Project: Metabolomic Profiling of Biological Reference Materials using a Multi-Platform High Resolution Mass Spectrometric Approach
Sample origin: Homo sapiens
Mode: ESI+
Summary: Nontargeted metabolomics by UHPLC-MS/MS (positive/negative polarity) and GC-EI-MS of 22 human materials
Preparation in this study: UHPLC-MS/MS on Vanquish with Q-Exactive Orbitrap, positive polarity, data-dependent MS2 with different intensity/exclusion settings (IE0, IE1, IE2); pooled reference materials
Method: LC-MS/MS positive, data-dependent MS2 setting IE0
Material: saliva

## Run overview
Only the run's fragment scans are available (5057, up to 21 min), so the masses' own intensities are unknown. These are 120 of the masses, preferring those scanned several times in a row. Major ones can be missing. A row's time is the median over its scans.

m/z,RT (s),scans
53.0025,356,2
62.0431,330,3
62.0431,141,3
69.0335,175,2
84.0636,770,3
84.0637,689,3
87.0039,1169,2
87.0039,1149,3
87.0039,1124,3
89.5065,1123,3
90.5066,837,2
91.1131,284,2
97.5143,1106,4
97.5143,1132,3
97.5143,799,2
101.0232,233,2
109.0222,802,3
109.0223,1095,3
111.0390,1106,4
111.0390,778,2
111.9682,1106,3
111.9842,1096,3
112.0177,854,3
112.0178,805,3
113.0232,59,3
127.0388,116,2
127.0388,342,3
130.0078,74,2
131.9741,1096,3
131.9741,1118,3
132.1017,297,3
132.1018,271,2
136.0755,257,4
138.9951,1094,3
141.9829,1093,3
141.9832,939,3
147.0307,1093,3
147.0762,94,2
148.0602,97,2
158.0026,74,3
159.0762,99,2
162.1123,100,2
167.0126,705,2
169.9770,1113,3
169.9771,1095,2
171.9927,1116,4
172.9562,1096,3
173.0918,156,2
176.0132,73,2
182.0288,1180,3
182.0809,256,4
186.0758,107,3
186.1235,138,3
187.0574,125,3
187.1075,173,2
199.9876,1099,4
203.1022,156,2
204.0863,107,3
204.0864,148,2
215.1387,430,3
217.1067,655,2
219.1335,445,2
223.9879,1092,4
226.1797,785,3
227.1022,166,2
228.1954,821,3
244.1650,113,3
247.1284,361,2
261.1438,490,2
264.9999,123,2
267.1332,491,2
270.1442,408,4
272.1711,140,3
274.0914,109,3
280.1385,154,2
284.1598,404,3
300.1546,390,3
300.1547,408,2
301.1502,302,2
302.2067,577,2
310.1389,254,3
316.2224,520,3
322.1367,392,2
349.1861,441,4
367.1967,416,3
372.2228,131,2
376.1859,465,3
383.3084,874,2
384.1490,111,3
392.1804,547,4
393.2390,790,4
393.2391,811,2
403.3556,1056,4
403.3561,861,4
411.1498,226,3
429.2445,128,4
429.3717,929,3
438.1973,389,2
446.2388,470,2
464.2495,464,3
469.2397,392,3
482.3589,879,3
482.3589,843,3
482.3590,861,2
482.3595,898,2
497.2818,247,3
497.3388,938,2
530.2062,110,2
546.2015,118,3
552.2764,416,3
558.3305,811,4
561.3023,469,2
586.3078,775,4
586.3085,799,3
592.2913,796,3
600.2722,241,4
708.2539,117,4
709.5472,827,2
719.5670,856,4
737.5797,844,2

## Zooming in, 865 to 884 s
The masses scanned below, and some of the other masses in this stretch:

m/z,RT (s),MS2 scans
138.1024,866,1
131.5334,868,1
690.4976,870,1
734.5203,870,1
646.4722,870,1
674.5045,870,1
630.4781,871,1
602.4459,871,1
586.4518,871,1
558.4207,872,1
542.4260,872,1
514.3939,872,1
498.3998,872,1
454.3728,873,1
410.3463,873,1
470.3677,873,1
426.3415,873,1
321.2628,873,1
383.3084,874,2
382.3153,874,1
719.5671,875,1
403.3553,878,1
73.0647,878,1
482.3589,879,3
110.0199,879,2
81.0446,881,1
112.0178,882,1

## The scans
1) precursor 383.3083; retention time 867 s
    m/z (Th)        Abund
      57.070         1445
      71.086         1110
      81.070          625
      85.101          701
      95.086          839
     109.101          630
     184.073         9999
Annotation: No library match. Formula: undetermined. Small ions: 109.101 C8H13+, 95.086 C7H11+, 85.101 C6H13+, 81.070 C6H9+, 71.086 C5H11+, 57.070 C4H9+.

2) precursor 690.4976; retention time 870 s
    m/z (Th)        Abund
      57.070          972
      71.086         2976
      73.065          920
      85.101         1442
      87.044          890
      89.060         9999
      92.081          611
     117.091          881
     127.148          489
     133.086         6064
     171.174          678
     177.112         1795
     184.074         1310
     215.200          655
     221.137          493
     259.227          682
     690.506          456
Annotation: [M+NH4]+ of C33H68O13; best candidate, uncertain: CCCCCCCCCOCCOCCOCCOCCOCCOCCOCCOCCOCCOCCOCCOCCO. (p = 0.53).
Ranked candidates for C33H68O13 [M+NH4]+:
CCCCCCCCCOCCOCCOCCOCCOCCOCCOCCOCCOCCOCCOCCOCCO (0.53)
none of these (0.47)
Fragment ions:
57.070 C4H9+
71.086 C5H11+
73.065 C4H9O+
85.101 C6H13+
87.044 C4H7O2+
89.060 C4H9O2+
117.091 C6H13O2+
127.148 C9H19+
133.086 C6H13O3+
171.174 C11H23O+
177.112 C8H17O4+
215.200 C13H27O2+
221.137 C10H21O5+
259.227 C15H31O3+
690.506 C33H72NO13+ precursor

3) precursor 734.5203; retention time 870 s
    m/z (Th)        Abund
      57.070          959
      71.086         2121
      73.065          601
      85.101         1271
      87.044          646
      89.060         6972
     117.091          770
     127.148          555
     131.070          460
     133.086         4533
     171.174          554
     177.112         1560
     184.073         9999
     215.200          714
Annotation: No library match. Formula: undetermined. Small ions: 171.174 C11H23O+, 133.086 C6H13O3+, 127.148 C9H19+, 117.091 C6H13O2+, 89.060 C4H9O2+, 87.044 C4H7O2+, 85.101 C6H13+, 73.065 C4H9O+, 71.086 C5H11+, 57.070 C4H9+.

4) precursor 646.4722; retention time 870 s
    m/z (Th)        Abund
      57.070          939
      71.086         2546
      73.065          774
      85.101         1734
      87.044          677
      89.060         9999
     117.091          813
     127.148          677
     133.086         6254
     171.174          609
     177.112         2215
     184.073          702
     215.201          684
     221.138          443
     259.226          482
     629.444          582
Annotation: Level 3: related to the [M+NH4]+ ion of Polidocanol, CCCCCCCCCCCCOCCOCCOCCOCCOCCOCCOCCOCCOCCO, with +CH2O2 (+46.0055 Da). So [M+NH4]+ of C31H64O12. The formula is firmer than the structure.
Fragment ions:
57.070 C4H9+
71.086 C5H11+
73.065 C4H9O+
85.101 C6H13+
87.044 C4H7O2+
89.060 C4H9O2+
117.091 C6H13O2+
127.148 C9H19+
133.086 C6H13O3+
177.112 C8H17O4+
215.201 C13H27O2+
221.138 C10H21O5+
259.226 C15H31O3+
629.444 C31H65O12+

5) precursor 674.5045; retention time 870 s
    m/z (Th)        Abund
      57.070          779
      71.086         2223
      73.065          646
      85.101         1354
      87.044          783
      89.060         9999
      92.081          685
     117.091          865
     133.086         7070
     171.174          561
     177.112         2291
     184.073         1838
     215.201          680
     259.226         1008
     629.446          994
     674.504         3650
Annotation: Tentatively CCCCCCCCCCCOCCOCCOCCOCCOCCOCCOCCOCCOCCOCCOCCO or a related isomer (C33H68O12, [M+NH4]+). (p = 0.52). Likely class: Organooxygen compounds.
Ranked candidates for C33H68O12 [M+NH4]+:
CCCCCCCCCCCOCCOCCOCCOCCOCCOCCOCCOCCOCCOCCOCCO (0.37)
none of these (0.63)
Fragment ions:
57.070 C4H9+
71.086 C5H11+
73.065 C4H9O+
85.101 C6H13+
87.044 C4H7O2+
89.060 C4H9O2+
117.091 C6H13O2+
133.086 C6H13O3+
171.174 C11H23O+
177.112 C8H17O4+
215.201 C13H27O2+
259.226 C15H31O3+
629.446 C31H65O12+
674.504 C33H72NO12+ precursor

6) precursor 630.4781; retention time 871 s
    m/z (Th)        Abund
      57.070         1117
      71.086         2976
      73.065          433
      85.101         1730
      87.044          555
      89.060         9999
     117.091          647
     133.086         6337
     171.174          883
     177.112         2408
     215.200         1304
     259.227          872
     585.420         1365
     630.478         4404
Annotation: Tentatively CCCCCCCCCCCOCCOCCOCCOCCOCCOCCOCCOCCOCCOCCO or a related isomer (C31H64O11, [M+NH4]+). (p = 0.53).
Ranked candidates for C31H64O11 [M+NH4]+:
CCCCCCCCCCCOCCOCCOCCOCCOCCOCCOCCOCCOCCOCCO (0.35)
none of these (0.65)
Fragment ions:
57.070 C4H9+
71.086 C5H11+
73.065 C4H9O+
85.101 C6H13+
87.044 C4H7O2+
89.060 C4H9O2+
117.091 C6H13O2+
133.086 C6H13O3+
171.174 C11H23O+
177.112 C8H17O4+
215.200 C13H27O2+
259.227 C15H31O3+
585.420 C29H61O11+
630.478 C31H68NO11+ precursor

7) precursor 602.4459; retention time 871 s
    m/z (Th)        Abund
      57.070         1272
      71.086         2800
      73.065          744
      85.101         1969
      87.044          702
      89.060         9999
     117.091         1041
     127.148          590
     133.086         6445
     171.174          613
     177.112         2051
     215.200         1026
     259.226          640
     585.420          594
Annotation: [M+NH4]+ of C29H60O11; best candidate, uncertain: CCCCCCCCCOCCOCCOCCOCCOCCOCCOCCOCCOCCOCCO. (p = 0.60). Likely class: Organooxygen compounds.
Ranked candidates for C29H60O11 [M+NH4]+:
CCCCCCCCCOCCOCCOCCOCCOCCOCCOCCOCCOCCOCCO (0.60)
none of these (0.40)
Fragment ions:
57.070 C4H9+
71.086 C5H11+
73.065 C4H9O+
85.101 C6H13+
87.044 C4H7O2+
89.060 C4H9O2+
117.091 C6H13O2+
127.148 C9H19+
133.086 C6H13O3+
171.174 C11H23O+
177.112 C8H17O4+
215.200 C13H27O2+
259.226 C15H31O3+
585.420 C29H61O11+

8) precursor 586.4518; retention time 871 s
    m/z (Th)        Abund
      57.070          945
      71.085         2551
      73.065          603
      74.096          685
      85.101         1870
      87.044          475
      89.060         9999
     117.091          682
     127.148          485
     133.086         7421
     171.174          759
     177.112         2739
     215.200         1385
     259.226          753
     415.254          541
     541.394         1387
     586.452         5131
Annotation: Tentatively CCCCCCCCCCCOCCOCCOCCOCCOCCOCCOCCOCCOCCO or a related isomer (C29H60O10, [M+NH4]+). (p = 0.52). Likely class: Organooxygen compounds.
Ranked candidates for C29H60O10 [M+NH4]+:
CCCCCCCCCCCOCCOCCOCCOCCOCCOCCOCCOCCOCCO (0.35)
none of these (0.65)
Fragment ions:
57.070 C4H9+
71.085 C5H11+
73.065 C4H9O+
85.101 C6H13+
87.044 C4H7O2+
89.060 C4H9O2+
117.091 C6H13O2+
127.148 C9H19+
133.086 C6H13O3+
171.174 C11H23O+
177.112 C8H17O4+
215.200 C13H27O2+
259.226 C15H31O3+
415.254 C18H39O10+
541.394 C27H57O10+
586.452 C29H64NO10+ precursor

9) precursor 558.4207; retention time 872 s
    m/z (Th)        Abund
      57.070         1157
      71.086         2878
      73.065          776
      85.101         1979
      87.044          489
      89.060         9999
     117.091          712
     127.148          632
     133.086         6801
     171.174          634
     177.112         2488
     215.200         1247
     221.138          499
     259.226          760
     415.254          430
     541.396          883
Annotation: Level 3: related to the [M+NH4]+ ion of Polidocanol, CCCCCCCCCCCCOCCOCCOCCOCCOCCOCCOCCOCCOCCO, with -C3H6 (-42.0470 Da). So [M+NH4]+ of C27H56O10. Probably C3H6 fewer (shorter chain); the site is not known.
Fragment ions:
57.070 C4H9+
71.086 C5H11+
73.065 C4H9O+
85.101 C6H13+
87.044 C4H7O2+
89.060 C4H9O2+
117.091 C6H13O2+
127.148 C9H19+
133.086 C6H13O3+
171.174 C11H23O+
177.112 C8H17O4+
215.200 C13H27O2+
221.138 C10H21O5+
259.226 C15H31O3+
415.254 C18H39O10+
541.396 C27H57O10+

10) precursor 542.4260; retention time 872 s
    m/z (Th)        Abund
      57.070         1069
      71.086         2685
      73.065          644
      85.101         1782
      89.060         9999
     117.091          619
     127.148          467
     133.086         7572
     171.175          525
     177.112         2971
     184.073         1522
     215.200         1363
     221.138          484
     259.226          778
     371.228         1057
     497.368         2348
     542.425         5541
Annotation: Tentatively CCCCCCCCCCCOCCOCCOCCOCCOCCOCCOCCOCCO or a related isomer (C27H56O9, [M+NH4]+). (p = 0.52). Likely class: Organooxygen compounds.
Ranked candidates for C27H56O9 [M+NH4]+:
CCCCCCCCCCCOCCOCCOCCOCCOCCOCCOCCOCCO (0.35)
none of these (0.65)
Fragment ions:
57.070 C4H9+
71.086 C5H11+
73.065 C4H9O+
85.101 C6H13+
89.060 C4H9O2+
117.091 C6H13O2+
127.148 C9H19+
133.086 C6H13O3+
171.175 C11H23O+
177.112 C8H17O4+
215.200 C13H27O2+
221.138 C10H21O5+
259.226 C15H31O3+
371.228 C16H35O9+
497.368 C25H53O9+
542.425 C27H60NO9+ precursor

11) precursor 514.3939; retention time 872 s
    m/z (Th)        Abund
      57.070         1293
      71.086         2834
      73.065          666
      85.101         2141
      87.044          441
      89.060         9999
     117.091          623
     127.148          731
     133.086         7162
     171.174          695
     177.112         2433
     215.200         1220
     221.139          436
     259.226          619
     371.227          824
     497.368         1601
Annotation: C25H56NO9+; most likely C25H52O9 as [M+NH4]+. No structure assigned. (p = 0.94). Likely class: Organooxygen compounds.
Ranked candidates for C25H52O9 [M+NH4]+:
CCCCCCCCCOCCOCCOCCOCCOCCOCCOCCOCCO (0.46)
CC(C)CCCCCCOCCOCCOCCOCCOCCOCCOCCOCCO (in silico) (0.03)
none of these (0.51)
Fragment ions:
57.070 C4H9+
71.086 C5H11+
73.065 C4H9O+
85.101 C6H13+
87.044 C4H7O2+
89.060 C4H9O2+
117.091 C6H13O2+
127.148 C9H19+
133.086 C6H13O3+
171.174 C11H23O+
177.112 C8H17O4+
215.200 C13H27O2+
221.139 C10H21O5+
259.226 C15H31O3+
371.227 C16H35O9+
497.368 C25H53O9+

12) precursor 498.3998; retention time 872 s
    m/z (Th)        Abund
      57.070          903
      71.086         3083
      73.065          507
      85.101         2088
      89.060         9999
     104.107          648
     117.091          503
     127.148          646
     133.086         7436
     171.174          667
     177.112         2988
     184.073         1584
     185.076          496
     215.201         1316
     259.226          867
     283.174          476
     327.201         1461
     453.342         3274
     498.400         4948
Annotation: Tentatively CCCCCCCCCCCOCCOCCOCCOCCOCCOCCOCCO or a related isomer (C25H52O8, [M+NH4]+). (p = 0.59).
Fragment ions:
57.070 C4H9+
71.086 C5H11+
73.065 C4H9O+
85.101 C6H13+
89.060 C4H9O2+
117.091 C6H13O2+
127.148 C9H19+
133.086 C6H13O3+
171.174 C11H23O+
177.112 C8H17O4+
215.201 C13H27O2+
259.226 C15H31O3+
283.174 C12H27O7+
327.201 C14H31O8+
453.342 C23H49O8+
498.400 C25H56NO8+ precursor

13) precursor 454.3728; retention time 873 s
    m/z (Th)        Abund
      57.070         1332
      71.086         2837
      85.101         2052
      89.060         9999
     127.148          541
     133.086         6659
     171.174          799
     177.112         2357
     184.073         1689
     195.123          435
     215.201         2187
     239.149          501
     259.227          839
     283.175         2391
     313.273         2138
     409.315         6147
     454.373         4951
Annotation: Tentatively CCCCCCCCCCCOCCOCCOCCOCCOCCOCCO or a related isomer (C23H48O7, [M+NH4]+). (p = 0.52). Likely class: Organooxygen compounds.
Ranked candidates for C23H48O7 [M+NH4]+:
CCCCCCCCCCCOCCOCCOCCOCCOCCOCCO (0.37)
none of these (0.63)
Fragment ions:
57.070 C4H9+
71.086 C5H11+
85.101 C6H13+
89.060 C4H9O2+
127.148 C9H19+
133.086 C6H13O3+
171.174 C11H23O+
177.112 C8H17O4+
195.123 C8H19O5+
215.201 C13H27O2+
239.149 C10H23O6+
283.175 C12H27O7+
409.315 C21H45O7+
454.373 C23H52NO7+ precursor

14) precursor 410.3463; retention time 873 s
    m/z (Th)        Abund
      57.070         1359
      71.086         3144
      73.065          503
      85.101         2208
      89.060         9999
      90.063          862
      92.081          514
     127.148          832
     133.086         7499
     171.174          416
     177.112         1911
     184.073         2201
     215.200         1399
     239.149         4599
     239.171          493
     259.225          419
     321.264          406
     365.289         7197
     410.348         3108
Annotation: Tentatively 2-[2-[2-[2-(2-undecoxyethoxy)ethoxy]ethoxy]ethoxy]ethanol, CCCCCCCCCCCOCCOCCOCCOCCOCCO or a related isomer (C21H44O6, [M+NH4]+). (p = 0.53).
Fragment ions:
57.070 C4H9+
71.086 C5H11+
73.065 C4H9O+
85.101 C6H13+
127.148 C9H19+
171.174 C11H23O+
215.200 C13H27O2+
239.149 C10H23O6+
321.264 C17H37O5+
365.289 C19H41O6+
410.348 C21H48NO6+ precursor

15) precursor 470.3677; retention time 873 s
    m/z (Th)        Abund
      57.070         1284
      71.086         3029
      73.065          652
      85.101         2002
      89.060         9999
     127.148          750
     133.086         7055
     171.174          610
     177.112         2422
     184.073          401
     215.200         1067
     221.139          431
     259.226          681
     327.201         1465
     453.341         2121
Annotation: [M+NH4]+ of C23H48O8; best candidate, uncertain: CCCCCCCCCOCCOCCOCCOCCOCCOCCOCCO. (p = 0.61). Likely class: Organooxygen compounds.
Ranked candidates for C23H48O8 [M+NH4]+:
CCCCCCCCCOCCOCCOCCOCCOCCOCCOCCO (0.61)
none of these (0.39)
Fragment ions:
57.070 C4H9+
71.086 C5H11+
73.065 C4H9O+
85.101 C6H13+
89.060 C4H9O2+
127.148 C9H19+
133.086 C6H13O3+
171.174 C11H23O+
177.112 C8H17O4+
215.200 C13H27O2+
221.139 C10H21O5+
327.201 C14H31O8+
453.341 C23H49O8+

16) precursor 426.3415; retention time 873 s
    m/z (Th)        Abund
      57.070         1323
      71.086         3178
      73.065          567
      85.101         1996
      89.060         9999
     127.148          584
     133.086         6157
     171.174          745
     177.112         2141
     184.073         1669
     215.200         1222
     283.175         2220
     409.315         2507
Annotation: [M+NH4]+ of C21H44O7; best candidate, uncertain: CCCCCCCCCOCCOCCOCCOCCOCCOCCO. (p = 0.64). Likely class: Organooxygen compounds.
Ranked candidates for C21H44O7 [M+NH4]+:
CCCCCCCCCOCCOCCOCCOCCOCCOCCO (0.64)
none of these (0.36)
Fragment ions:
57.070 C4H9+
71.086 C5H11+
73.065 C4H9O+
85.101 C6H13+
89.060 C4H9O2+
127.148 C9H19+
133.086 C6H13O3+
171.174 C11H23O+
177.112 C8H17O4+
215.200 C13H27O2+
283.175 C12H27O7+
409.315 C21H45O7+

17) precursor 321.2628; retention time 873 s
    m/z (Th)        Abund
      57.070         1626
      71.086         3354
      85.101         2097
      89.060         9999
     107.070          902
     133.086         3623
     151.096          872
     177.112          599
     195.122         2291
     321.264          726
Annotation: C17H37O5+; most likely C17H36O5 as [M+H]+. No structure assigned. (p = 0.98). Likely class: Organooxygen compounds.
Fragment ions:
57.070 C4H9+
71.086 C5H11+
85.101 C6H13+
107.070 C4H11O3+
151.096 C6H15O4+
195.122 C8H19O5+
321.264 C17H37O5+ precursor

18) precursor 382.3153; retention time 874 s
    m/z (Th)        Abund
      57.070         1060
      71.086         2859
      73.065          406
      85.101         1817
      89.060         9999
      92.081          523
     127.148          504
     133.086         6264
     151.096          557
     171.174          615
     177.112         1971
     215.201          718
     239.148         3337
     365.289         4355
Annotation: C19H44NO6+; most likely C19H40O6 as [M+NH4]+. No structure assigned. (p = 0.98). Likely class: Organooxygen compounds.
Fragment ions:
57.070 C4H9+
71.086 C5H11+
73.065 C4H9O+
85.101 C6H13+
89.060 C4H9O2+
127.148 C9H19+
133.086 C6H13O3+
151.096 C6H15O4+
171.174 C11H23O+
177.112 C8H17O4+
239.148 C10H23O6+
365.289 C19H41O6+

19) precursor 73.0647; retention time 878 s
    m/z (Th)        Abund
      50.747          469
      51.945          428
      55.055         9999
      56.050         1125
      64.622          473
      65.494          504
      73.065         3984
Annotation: C4H9O+; most likely C4H8O as [M+H]+. No structure assigned. (p = 0.87).
Ranked candidates for C4H8O [M+H]+:
2-methylpropanal, CC(C)C=O (0.30)
Butanal, CCCC=O (0.17)
Butanone, CCC(C)=O (0.16)
none of these (0.37)
Fragment ions:
55.055 C4H7+
73.065 C4H9O+ precursor

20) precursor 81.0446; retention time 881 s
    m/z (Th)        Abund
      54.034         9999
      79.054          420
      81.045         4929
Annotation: C4H5N2+; most likely C4H4N2 as [M+H]+. No structure assigned. A better scan would help confirm this. (p = 0.85).
Ranked candidates:
Pyrimidine, c1cncnc1 as [M+H]+ (0.31)
1H-imidazol-5-ylmethanol, OCc1cnc[nH]1 as [M+H-H2O]+ (0.06)
Pyrazine, c1cnccn1 as [M+H]+ (0.03)
none of these (0.60)
Fragment ions:
54.034 C3H4N+
81.045 C4H5N2+ precursor

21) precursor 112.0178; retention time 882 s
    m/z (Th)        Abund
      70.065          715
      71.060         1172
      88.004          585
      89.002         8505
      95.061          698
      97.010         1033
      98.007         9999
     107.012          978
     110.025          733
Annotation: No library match. Formula: undetermined.

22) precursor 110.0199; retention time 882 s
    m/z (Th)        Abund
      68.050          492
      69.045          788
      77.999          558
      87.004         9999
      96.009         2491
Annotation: Likely inorganic or metal-containing ion. A better scan would help confirm this. (p = 0.90)

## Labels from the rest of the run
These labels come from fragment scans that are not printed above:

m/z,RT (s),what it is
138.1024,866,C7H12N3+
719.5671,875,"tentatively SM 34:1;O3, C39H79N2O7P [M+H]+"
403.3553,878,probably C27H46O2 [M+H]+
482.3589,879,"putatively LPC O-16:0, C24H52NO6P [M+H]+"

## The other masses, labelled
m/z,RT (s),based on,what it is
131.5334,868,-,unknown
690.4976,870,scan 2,"tentatively CCCCCCCCCOCCOCCOCCOCCOCCOCCOCCOCCOCCOCCOCCOCCO, C33H68O13 [M+NH4]+, usually a lab contaminant"
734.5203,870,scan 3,unknown
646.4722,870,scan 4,"probably C31H64O12 [M+NH4]+, in a PEG-type series, so probably a contaminant"
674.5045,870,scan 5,"tentatively CCCCCCCCCCCOCCOCCOCCOCCOCCOCCOCCOCCOCCOCCOCCO or an isomer, C33H68O12 [M+NH4]+, usually a lab contaminant"
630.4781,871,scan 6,"tentatively CCCCCCCCCCCOCCOCCOCCOCCOCCOCCOCCOCCOCCOCCO or an isomer, C31H64O11 [M+NH4]+, usually a lab contaminant"
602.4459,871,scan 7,"tentatively CCCCCCCCCOCCOCCOCCOCCOCCOCCOCCOCCOCCOCCO, C29H60O11 [M+NH4]+, usually a lab contaminant"
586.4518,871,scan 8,"tentatively CCCCCCCCCCCOCCOCCOCCOCCOCCOCCOCCOCCOCCO or an isomer, C29H60O10 [M+NH4]+, usually a lab contaminant"
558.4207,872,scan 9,"probably C27H56O10 [M+NH4]+, in a PEG-type series, so probably a contaminant"
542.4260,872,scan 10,"tentatively CCCCCCCCCCCOCCOCCOCCOCCOCCOCCOCCOCCO or an isomer, C27H56O9 [M+NH4]+, usually a lab contaminant"
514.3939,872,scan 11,"probably C25H52O9 [M+NH4]+, in a PEG-type series, so probably a contaminant"
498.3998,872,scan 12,"tentatively CCCCCCCCCCCOCCOCCOCCOCCOCCOCCOCCO or an isomer, C25H52O8 [M+NH4]+, usually a lab contaminant"
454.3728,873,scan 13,"tentatively CCCCCCCCCCCOCCOCCOCCOCCOCCOCCO or an isomer, C23H48O7 [M+NH4]+, usually a lab contaminant"
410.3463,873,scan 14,"tentatively 2-[2-[2-[2-(2-undecoxyethoxy)ethoxy]ethoxy]ethoxy]ethanol or an isomer, C21H44O6 [M+NH4]+, usually a lab contaminant"
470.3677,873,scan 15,"tentatively CCCCCCCCCOCCOCCOCCOCCOCCOCCOCCO, C23H48O8 [M+NH4]+, usually a lab contaminant"
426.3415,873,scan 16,"tentatively CCCCCCCCCOCCOCCOCCOCCOCCOCCO, C21H44O7 [M+NH4]+, usually a lab contaminant"
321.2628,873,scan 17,probably C17H36O5 [M+H]+
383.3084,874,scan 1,unknown
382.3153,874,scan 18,"probably C19H40O6 [M+NH4]+, in a PEG-type series, so probably a contaminant"
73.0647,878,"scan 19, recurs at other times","probably C4H8O [M+H]+ (perhaps background, or a peak's tail)"
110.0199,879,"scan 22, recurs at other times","probably an inorganic or metal-containing ion (perhaps background, or a peak's tail)"
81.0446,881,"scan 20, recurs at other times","probably C4H4N2 [M+H]+ (perhaps background, or a peak's tail)"
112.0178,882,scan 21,unknown